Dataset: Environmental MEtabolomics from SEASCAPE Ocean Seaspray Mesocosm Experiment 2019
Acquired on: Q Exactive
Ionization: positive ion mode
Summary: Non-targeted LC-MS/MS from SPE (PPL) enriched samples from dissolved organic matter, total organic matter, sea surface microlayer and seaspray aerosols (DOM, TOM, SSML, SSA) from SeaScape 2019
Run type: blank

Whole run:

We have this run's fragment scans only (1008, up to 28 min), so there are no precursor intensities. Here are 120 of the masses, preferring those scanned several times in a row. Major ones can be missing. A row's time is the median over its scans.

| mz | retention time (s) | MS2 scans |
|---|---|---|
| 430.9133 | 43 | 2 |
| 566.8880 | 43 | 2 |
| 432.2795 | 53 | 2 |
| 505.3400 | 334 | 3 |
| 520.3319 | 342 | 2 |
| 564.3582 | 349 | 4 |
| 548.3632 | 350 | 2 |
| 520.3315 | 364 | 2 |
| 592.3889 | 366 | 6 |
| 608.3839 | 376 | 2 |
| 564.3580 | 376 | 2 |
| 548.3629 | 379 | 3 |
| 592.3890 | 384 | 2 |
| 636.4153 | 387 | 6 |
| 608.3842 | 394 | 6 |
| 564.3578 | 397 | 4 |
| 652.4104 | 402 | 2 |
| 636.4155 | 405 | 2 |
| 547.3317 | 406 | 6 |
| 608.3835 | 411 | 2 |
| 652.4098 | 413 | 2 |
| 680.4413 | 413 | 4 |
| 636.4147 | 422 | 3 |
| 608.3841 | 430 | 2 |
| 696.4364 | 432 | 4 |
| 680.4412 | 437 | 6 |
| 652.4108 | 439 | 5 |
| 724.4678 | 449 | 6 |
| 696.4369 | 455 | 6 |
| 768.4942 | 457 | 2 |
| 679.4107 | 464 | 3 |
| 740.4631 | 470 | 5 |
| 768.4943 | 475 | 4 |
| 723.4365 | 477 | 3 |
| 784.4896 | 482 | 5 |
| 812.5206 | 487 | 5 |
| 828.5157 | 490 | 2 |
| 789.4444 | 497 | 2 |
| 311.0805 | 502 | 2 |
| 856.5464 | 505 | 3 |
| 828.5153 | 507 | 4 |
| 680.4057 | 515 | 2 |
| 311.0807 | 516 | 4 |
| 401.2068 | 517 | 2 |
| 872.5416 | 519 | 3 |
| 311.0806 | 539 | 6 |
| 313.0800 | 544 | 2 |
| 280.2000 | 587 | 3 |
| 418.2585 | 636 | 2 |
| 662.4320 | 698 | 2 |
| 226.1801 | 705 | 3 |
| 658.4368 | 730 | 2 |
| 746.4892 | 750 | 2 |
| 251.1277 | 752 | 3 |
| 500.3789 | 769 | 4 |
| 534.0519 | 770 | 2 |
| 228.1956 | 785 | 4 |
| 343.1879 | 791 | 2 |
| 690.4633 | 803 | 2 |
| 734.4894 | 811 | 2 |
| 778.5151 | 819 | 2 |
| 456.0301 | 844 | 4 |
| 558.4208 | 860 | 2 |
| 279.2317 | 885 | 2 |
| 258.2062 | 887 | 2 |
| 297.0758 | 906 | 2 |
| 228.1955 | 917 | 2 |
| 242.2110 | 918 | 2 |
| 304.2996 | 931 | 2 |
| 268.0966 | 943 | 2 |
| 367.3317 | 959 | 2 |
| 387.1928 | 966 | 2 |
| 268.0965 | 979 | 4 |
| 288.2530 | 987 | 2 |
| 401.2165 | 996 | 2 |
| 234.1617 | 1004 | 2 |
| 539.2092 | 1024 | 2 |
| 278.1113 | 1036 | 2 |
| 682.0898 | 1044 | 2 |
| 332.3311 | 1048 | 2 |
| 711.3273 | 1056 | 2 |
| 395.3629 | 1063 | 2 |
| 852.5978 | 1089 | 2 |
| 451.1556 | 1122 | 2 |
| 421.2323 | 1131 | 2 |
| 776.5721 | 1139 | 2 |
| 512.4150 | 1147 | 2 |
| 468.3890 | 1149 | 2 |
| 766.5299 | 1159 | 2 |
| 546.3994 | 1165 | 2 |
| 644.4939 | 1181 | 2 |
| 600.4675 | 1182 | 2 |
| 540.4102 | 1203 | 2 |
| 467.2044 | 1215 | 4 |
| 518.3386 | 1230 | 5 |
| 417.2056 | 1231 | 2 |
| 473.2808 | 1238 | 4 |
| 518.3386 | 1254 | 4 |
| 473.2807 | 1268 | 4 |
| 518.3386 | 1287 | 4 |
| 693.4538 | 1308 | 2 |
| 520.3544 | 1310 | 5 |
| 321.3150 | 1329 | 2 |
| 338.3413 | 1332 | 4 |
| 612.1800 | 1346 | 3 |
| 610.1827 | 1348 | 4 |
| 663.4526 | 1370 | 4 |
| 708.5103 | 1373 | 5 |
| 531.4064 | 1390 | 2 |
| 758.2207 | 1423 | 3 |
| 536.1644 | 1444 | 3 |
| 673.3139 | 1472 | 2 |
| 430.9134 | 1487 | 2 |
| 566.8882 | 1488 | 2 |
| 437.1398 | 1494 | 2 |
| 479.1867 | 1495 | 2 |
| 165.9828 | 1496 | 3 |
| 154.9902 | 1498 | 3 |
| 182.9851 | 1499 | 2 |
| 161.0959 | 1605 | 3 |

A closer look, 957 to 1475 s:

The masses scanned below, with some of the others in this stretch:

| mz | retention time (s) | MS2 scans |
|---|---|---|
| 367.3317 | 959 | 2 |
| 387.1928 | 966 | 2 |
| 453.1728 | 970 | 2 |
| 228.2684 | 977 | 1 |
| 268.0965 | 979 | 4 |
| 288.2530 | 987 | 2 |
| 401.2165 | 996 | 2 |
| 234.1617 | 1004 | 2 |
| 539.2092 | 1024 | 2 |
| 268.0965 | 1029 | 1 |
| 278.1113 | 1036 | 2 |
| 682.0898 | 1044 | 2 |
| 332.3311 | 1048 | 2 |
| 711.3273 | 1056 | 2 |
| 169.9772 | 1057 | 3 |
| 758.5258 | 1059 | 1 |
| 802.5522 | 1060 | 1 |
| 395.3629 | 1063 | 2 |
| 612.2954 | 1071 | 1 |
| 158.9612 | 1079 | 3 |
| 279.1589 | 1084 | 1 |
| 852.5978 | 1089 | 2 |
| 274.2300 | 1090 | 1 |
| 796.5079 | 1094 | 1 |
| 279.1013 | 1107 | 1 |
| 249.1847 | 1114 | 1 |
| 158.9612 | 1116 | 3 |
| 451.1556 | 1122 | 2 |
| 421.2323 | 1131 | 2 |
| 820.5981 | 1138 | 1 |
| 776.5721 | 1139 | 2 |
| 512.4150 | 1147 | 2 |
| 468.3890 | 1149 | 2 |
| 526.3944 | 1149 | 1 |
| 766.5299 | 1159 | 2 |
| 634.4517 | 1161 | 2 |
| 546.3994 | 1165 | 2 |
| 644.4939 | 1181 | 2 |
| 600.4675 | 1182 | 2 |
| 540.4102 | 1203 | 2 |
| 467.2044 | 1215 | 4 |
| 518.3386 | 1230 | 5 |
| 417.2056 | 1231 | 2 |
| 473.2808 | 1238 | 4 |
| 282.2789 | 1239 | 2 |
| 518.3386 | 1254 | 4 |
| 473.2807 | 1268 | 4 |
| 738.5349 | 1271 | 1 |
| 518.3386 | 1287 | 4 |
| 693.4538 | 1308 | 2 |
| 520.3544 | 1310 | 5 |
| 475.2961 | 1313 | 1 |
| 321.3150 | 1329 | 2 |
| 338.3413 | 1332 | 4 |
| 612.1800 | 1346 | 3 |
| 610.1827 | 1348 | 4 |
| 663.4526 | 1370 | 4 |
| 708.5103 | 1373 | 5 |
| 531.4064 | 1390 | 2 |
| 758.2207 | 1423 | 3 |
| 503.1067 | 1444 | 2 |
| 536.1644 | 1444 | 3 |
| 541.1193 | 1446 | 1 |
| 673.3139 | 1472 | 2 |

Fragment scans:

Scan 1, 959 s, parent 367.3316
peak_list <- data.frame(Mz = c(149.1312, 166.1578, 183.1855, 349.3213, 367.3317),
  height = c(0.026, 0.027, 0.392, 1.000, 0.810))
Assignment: Ion C22H43N2O2+, likely [M+H]+ of C22H42N2O2; structure open. (p = 0.71).
Annotated peaks:
- 367.3317 = C22H43N2O2+ (precursor)
- 349.3213 = C22H41N2O+ loss of H2O
- 183.1855 = C11H23N2+
Possible structures for C22H42N2O2 [M+H]+ (probability):
- 49% 1,13-diazacyclotetracosane-2,14-dione, O=C1CCCCCCCCCCNC(=O)CCCCCCCCCCN1
- 51% something else

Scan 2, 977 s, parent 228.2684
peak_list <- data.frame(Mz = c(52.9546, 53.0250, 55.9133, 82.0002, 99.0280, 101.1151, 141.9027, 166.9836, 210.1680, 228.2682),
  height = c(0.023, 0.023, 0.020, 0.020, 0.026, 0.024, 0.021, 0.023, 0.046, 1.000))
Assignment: Tentative composition C15H34N+.

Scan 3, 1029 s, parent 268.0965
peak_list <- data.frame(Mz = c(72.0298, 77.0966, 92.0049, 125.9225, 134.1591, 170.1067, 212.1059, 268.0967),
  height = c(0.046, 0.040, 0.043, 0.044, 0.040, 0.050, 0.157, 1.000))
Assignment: The ion is C16H14NO3+.

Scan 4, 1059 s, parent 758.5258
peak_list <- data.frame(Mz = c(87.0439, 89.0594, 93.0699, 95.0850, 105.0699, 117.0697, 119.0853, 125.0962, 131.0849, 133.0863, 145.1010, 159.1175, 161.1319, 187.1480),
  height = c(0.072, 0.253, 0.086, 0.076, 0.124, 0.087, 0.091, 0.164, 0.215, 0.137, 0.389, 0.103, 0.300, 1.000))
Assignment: Tentative formulas, best first: C37H76NO14+, score 0.51. The first would be C37H72O14 as [M+NH4]+. Under C37H76NO14+: assigned ions: 187.1480 C14H19+, 161.1319 C12H17+, 145.1010 C11H13+, 133.0863 C6H13O3+, 131.0849 C10H11+, 125.0962 C8H13O+, 119.0853 C9H11+, 117.0697 C9H9+, 105.0699 C8H9+, 95.0850 C7H11+, 93.0699 C7H9+, 89.0594 C4H9O2+, 87.0439 C4H7O2+.

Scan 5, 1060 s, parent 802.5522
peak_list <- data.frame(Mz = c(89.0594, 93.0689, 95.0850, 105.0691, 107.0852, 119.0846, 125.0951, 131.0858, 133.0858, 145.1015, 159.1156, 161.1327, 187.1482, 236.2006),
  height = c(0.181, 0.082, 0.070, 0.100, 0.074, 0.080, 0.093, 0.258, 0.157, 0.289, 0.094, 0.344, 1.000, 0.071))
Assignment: Low-mass fragments fit 133.0858 C6H13O3+, 107.0852 C8H11+, 105.0691 C8H9+, 95.0850 C7H11+, 89.0594 C4H9O2+.

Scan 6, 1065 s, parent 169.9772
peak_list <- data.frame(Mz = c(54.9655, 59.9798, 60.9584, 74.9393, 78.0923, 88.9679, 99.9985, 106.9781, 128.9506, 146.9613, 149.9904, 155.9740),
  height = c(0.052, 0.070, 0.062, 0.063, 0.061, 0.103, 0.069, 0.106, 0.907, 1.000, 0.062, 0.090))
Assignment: Likely inorganic or metal-containing ion. (p = 0.80)

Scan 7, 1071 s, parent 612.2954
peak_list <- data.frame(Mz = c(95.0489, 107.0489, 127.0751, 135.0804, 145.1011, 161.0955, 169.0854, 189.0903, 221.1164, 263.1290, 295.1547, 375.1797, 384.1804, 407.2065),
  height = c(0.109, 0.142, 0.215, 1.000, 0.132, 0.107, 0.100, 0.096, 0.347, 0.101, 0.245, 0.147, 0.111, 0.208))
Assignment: Ion C37H42NO7+, likely [M+H]+ of C37H41NO7; structure open. This scan alone may not settle the call. (p = 0.79).
Annotated peaks:
- 407.2065 = C22H31O7+
- 384.1804 = C22H26NO5+
- 375.1797 = C21H27O6+
- 263.1290 = C18H17NO+•
- 221.1164 = C13H17O3+
- 189.0903 = C12H13O2+
- 169.0854 = C9H13O3+
- 161.0955 = C11H13O+
- 145.1011 = C11H13+
- 135.0804 = C9H11O+
- 127.0751 = C7H11O2+
- 107.0489 = C7H7O+
- 95.0489 = C6H7O+

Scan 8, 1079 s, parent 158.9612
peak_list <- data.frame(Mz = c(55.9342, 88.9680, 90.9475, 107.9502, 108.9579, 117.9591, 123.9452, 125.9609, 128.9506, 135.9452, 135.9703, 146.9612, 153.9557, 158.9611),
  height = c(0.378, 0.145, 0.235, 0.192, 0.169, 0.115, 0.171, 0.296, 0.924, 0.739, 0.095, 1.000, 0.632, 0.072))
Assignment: Likely inorganic or metal-containing ion. (p = 0.80)

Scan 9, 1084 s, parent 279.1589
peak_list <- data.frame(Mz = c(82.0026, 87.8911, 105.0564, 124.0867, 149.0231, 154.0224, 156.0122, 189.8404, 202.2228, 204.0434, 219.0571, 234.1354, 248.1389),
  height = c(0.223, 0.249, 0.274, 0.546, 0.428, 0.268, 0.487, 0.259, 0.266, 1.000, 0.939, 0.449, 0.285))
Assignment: Ion C16H23O4+, likely [M+H]+ of C16H22O4; structure open.

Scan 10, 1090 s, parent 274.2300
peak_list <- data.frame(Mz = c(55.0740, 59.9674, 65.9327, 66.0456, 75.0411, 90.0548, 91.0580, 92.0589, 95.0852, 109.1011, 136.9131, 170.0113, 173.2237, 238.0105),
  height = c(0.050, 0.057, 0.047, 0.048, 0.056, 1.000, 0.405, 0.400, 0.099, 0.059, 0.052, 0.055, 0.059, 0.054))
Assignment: Not annotated.

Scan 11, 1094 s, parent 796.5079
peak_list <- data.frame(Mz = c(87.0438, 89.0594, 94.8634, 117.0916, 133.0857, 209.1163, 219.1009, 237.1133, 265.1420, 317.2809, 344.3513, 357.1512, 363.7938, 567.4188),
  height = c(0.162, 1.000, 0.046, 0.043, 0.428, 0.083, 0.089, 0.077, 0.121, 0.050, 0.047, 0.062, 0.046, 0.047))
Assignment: Low-mass fragments fit 133.0857 C6H13O3+, 89.0594 C4H9O2+, 87.0438 C4H7O2+.

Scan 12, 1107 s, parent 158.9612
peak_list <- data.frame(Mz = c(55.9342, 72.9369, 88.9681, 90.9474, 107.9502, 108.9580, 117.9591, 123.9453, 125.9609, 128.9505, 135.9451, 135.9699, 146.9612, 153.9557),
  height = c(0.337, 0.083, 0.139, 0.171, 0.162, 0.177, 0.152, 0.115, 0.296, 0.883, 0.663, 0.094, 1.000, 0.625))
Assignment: Likely inorganic or metal-containing ion. (p = 0.80)

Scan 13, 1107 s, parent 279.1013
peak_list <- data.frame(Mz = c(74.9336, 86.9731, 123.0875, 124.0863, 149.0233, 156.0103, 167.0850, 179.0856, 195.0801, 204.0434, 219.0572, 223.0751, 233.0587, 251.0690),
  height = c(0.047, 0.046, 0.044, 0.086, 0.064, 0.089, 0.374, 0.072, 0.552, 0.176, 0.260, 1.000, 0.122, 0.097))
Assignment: Tentative formulas, best first: C18H15O3+, score 0.87. Under C18H15O3+: assigned ions: 251.0690 C16H11O3+, 233.0587 C16H9O2+, 223.0751 C15H11O2+, 195.0801 C14H11O+, 179.0856 C14H11+, 167.0850 C13H11+, 149.0233 C8H5O3+. Precursor loses C2H6O to 233.0587.

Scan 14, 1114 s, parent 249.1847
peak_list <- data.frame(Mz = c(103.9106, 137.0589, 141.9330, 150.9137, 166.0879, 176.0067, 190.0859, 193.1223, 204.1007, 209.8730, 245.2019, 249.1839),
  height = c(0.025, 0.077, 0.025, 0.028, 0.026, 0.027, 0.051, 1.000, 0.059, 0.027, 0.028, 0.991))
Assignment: Ion C16H25O2+, likely [M+H]+ of C16H24O2; structure open. (p = 0.78).
Annotated peaks:
- 249.1839 = C16H25O2+ (precursor)
- 193.1223 = C12H17O2+ loss of C4H8
- 137.0589 = C8H9O2+
Possible structures for C16H24O2 [M+H]+ (probability):
- 21% 3',5'-Bis(tert-butyl)-4'-hydroxyacetophenone, CC(=O)c1cc(C(C)(C)C)c(O)c(C(C)(C)C)c1
- 79% something else

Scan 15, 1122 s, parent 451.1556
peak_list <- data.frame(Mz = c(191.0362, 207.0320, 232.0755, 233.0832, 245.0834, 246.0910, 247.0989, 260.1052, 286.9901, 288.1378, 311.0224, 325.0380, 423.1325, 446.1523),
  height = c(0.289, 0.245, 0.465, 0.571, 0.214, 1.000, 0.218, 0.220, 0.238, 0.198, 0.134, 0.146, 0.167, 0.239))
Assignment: Likely calcium adduct ion: CaC17H33NO8S+. (p = 0.57)

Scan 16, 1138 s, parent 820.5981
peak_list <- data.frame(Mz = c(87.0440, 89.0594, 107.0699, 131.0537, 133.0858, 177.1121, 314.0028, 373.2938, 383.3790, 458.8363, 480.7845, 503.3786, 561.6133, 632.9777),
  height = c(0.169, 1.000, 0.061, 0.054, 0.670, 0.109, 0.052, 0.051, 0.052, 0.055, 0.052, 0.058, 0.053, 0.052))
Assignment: Tentative composition C40H86NO15+. (p = 0.67).
Annotated peaks:
- 373.2938 = C21H41O5+
- 177.1121 = C8H17O4+
- 133.0858 = C6H13O3+
- 107.0699 = C4H11O3+
- 89.0594 = C4H9O2+
- 87.0440 = C4H7O2+
Possible structures for C40H82O15 [M+NH4]+ (probability):
- 50% CCCCCCCCCCCCOCCOCCOCCOCCOCCOCCOCCOCCOCCOCCOCCOCCOCCOCCO
- 50% something else

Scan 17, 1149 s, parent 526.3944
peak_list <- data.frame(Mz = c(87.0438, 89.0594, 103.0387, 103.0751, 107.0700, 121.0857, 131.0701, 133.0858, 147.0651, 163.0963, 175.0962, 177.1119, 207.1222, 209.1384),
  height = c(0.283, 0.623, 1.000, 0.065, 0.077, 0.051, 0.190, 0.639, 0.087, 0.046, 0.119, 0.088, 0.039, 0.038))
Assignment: Ion C26H56NO9+, likely [M+NH4]+ of C26H52O9; structure open. This scan alone may not settle the call. (p = 0.92).
Annotated peaks:
- 177.1119 = C8H17O4+
- 175.0962 = C8H15O4+
- 163.0963 = C7H15O4+
- 147.0651 = C6H11O4+
- 133.0858 = C6H13O3+
- 131.0701 = C6H11O3+
- 121.0857 = C5H13O3+
- 107.0700 = C4H11O3+
- 103.0751 = C5H11O2+
- 103.0387 = C4H7O3+
- 89.0594 = C4H9O2+
- 87.0438 = C4H7O2+
Possible structures for C26H52O9 [M+NH4]+ (probability):
- 11% CCCCCCCCCCCCOC(=O)COCCOCCOCCOCCOCCOCCO (in silico)
- 89% something else

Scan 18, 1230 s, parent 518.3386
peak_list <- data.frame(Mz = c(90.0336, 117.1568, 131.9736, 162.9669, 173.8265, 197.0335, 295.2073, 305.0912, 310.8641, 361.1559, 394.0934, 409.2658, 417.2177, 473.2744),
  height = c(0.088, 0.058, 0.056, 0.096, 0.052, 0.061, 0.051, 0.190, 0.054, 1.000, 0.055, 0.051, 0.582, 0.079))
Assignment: Tentative formulas, best first: C25H54NNaO4PS+, score 0.12. Low-mass fragments fit 90.0336 C6H4N+.

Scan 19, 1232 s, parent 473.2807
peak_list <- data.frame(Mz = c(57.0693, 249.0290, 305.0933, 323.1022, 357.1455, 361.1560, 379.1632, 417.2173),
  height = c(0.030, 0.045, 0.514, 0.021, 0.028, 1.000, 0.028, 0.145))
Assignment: Ion C28H42O4P+, likely [M+H]+ of C28H41O4P; structure open. (p = 0.80).
Annotated peaks:
- 417.2173 = C24H34O4P+ loss of C4H8
- 361.1560 = C20H26O4P+
- 305.0933 = C16H18O4P+
Possible structures for C28H41O4P [M+H]+ (probability):
- 49% CC(C)(C)c1cc2c(c(C(C)(C)C)c1)OP(=O)(O)Oc1c-2cc(C(C)(C)C)cc1C(C)(C)C
- 51% something else

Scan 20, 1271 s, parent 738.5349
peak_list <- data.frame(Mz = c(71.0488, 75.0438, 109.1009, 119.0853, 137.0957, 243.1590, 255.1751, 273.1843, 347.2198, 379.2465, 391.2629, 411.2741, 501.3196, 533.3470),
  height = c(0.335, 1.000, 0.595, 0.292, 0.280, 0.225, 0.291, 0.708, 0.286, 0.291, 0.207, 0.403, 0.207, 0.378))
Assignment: Low-mass fragments fit 137.0957 C9H13O+, 119.0853 C9H11+, 109.1009 C8H13+, 75.0438 C3H7O2+, 71.0488 C4H7O+.

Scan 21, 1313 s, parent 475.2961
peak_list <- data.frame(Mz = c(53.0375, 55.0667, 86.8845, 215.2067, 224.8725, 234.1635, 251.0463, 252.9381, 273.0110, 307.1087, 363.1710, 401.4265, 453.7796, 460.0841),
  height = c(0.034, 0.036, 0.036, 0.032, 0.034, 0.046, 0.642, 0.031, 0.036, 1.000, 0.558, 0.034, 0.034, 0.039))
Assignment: Ion C28H44O4P+, likely [M+H]+ of C28H43O4P; structure open. (p = 0.85).
Annotated peaks:
- 363.1710 = C20H28O4P+
- 307.1087 = C16H20O4P+
- 251.0463 = C12H12O4P+

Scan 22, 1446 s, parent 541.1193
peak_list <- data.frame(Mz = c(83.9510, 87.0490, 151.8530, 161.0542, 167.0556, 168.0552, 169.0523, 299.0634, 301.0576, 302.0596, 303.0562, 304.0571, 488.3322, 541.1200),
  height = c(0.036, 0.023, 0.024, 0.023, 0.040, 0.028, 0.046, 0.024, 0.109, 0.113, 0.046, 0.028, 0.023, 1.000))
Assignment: Low-mass fragments fit 168.0552 C10H6N3+, 167.0556 C6H7N4O2+.

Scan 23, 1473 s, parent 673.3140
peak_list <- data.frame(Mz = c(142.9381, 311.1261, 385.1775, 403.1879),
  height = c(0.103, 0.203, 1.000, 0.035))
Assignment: Tentative formulas, best first: C31H55NaO10PS+, score 0.35.

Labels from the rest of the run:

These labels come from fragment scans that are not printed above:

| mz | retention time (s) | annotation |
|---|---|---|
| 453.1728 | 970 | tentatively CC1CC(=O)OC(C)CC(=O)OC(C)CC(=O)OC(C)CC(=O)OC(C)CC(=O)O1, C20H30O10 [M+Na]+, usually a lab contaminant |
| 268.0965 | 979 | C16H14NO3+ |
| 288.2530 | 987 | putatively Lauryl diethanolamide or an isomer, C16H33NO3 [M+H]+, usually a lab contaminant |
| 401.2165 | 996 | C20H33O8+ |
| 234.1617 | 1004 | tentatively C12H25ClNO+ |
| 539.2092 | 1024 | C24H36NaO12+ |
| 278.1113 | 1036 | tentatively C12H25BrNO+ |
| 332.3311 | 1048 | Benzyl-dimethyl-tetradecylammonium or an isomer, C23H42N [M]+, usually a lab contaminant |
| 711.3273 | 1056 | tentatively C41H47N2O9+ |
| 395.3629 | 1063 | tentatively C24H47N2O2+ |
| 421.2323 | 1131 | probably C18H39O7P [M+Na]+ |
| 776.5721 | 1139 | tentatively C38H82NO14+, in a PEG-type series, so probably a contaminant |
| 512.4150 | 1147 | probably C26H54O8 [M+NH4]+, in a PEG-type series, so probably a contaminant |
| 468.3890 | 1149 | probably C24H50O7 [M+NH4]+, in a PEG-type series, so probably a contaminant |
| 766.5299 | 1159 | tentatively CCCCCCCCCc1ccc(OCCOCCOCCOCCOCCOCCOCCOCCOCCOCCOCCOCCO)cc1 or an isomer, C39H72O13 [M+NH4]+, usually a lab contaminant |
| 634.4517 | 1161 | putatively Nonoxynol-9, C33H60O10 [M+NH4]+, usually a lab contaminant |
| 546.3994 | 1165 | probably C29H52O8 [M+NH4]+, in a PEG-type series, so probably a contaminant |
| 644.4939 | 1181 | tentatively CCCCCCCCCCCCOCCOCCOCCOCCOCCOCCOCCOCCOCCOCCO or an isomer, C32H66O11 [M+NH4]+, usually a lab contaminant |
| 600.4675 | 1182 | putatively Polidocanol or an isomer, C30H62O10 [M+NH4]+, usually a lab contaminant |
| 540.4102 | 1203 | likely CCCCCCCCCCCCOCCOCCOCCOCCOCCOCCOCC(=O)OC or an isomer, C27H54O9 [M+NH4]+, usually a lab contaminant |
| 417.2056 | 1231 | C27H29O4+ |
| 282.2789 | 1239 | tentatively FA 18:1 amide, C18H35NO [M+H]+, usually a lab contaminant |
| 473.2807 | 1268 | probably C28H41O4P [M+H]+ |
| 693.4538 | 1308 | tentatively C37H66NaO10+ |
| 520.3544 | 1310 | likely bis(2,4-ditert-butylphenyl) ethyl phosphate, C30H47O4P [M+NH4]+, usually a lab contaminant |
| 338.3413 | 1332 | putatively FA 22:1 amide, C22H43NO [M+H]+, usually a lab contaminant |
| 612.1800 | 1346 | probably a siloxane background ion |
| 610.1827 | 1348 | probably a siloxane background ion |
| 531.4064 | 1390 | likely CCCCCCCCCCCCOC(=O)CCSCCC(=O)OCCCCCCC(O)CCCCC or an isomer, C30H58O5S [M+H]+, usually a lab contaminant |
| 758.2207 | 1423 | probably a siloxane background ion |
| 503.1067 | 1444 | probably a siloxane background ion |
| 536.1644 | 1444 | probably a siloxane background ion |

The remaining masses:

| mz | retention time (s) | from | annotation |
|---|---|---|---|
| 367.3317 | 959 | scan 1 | probably C22H42N2O2 [M+H]+ |
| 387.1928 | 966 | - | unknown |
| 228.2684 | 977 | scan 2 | tentatively C15H34N+ |
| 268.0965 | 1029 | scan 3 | probably C16H14NO3+ |
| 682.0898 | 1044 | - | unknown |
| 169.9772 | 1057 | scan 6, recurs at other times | probably an inorganic or metal-containing ion (perhaps background, or a peak's tail) |
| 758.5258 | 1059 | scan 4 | unknown |
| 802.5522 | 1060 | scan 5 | unknown |
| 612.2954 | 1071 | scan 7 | probably C37H41NO7 [M+H]+ |
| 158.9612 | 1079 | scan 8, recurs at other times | probably an inorganic or metal-containing ion (perhaps background, or a peak's tail) |
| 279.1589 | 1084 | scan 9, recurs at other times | probably C16H22O4 [M+H]+ (perhaps background, or a peak's tail) |
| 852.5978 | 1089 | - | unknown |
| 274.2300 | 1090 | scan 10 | unknown |
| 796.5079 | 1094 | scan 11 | unknown |
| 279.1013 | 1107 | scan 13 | unknown |
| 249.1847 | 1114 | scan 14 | probably C16H24O2 [M+H]+ |
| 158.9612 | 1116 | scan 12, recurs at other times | probably an inorganic or metal-containing ion (perhaps background, or a peak's tail) |
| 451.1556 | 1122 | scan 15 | probably a calcium adduct ion |
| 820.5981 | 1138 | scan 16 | tentatively C40H86NO15+, in a PEG-type series, so probably a contaminant |
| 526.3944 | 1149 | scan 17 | probably C26H52O9 [M+NH4]+ |
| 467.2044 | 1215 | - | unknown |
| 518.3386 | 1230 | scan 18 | unknown |
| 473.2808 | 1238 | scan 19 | probably C28H41O4P [M+H]+ |
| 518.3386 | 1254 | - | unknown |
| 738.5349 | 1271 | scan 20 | unknown |
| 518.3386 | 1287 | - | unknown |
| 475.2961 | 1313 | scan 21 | probably C28H43O4P [M+H]+ |
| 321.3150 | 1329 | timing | probably [M+H-NH3]+ of the molecule that gives 338.3413 (putatively FA 22:1 amide), usually a lab contaminant |
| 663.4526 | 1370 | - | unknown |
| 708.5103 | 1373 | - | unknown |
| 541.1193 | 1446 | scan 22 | unknown |
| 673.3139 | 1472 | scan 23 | unknown |

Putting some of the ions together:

- At 1332 s, 2 masses probably come from one molecule, putatively FA 22:1 amide (C22H43NO), usually a lab contaminant: 338.3413 [M+H]+ and 321.3150 [M+H-NH3]+.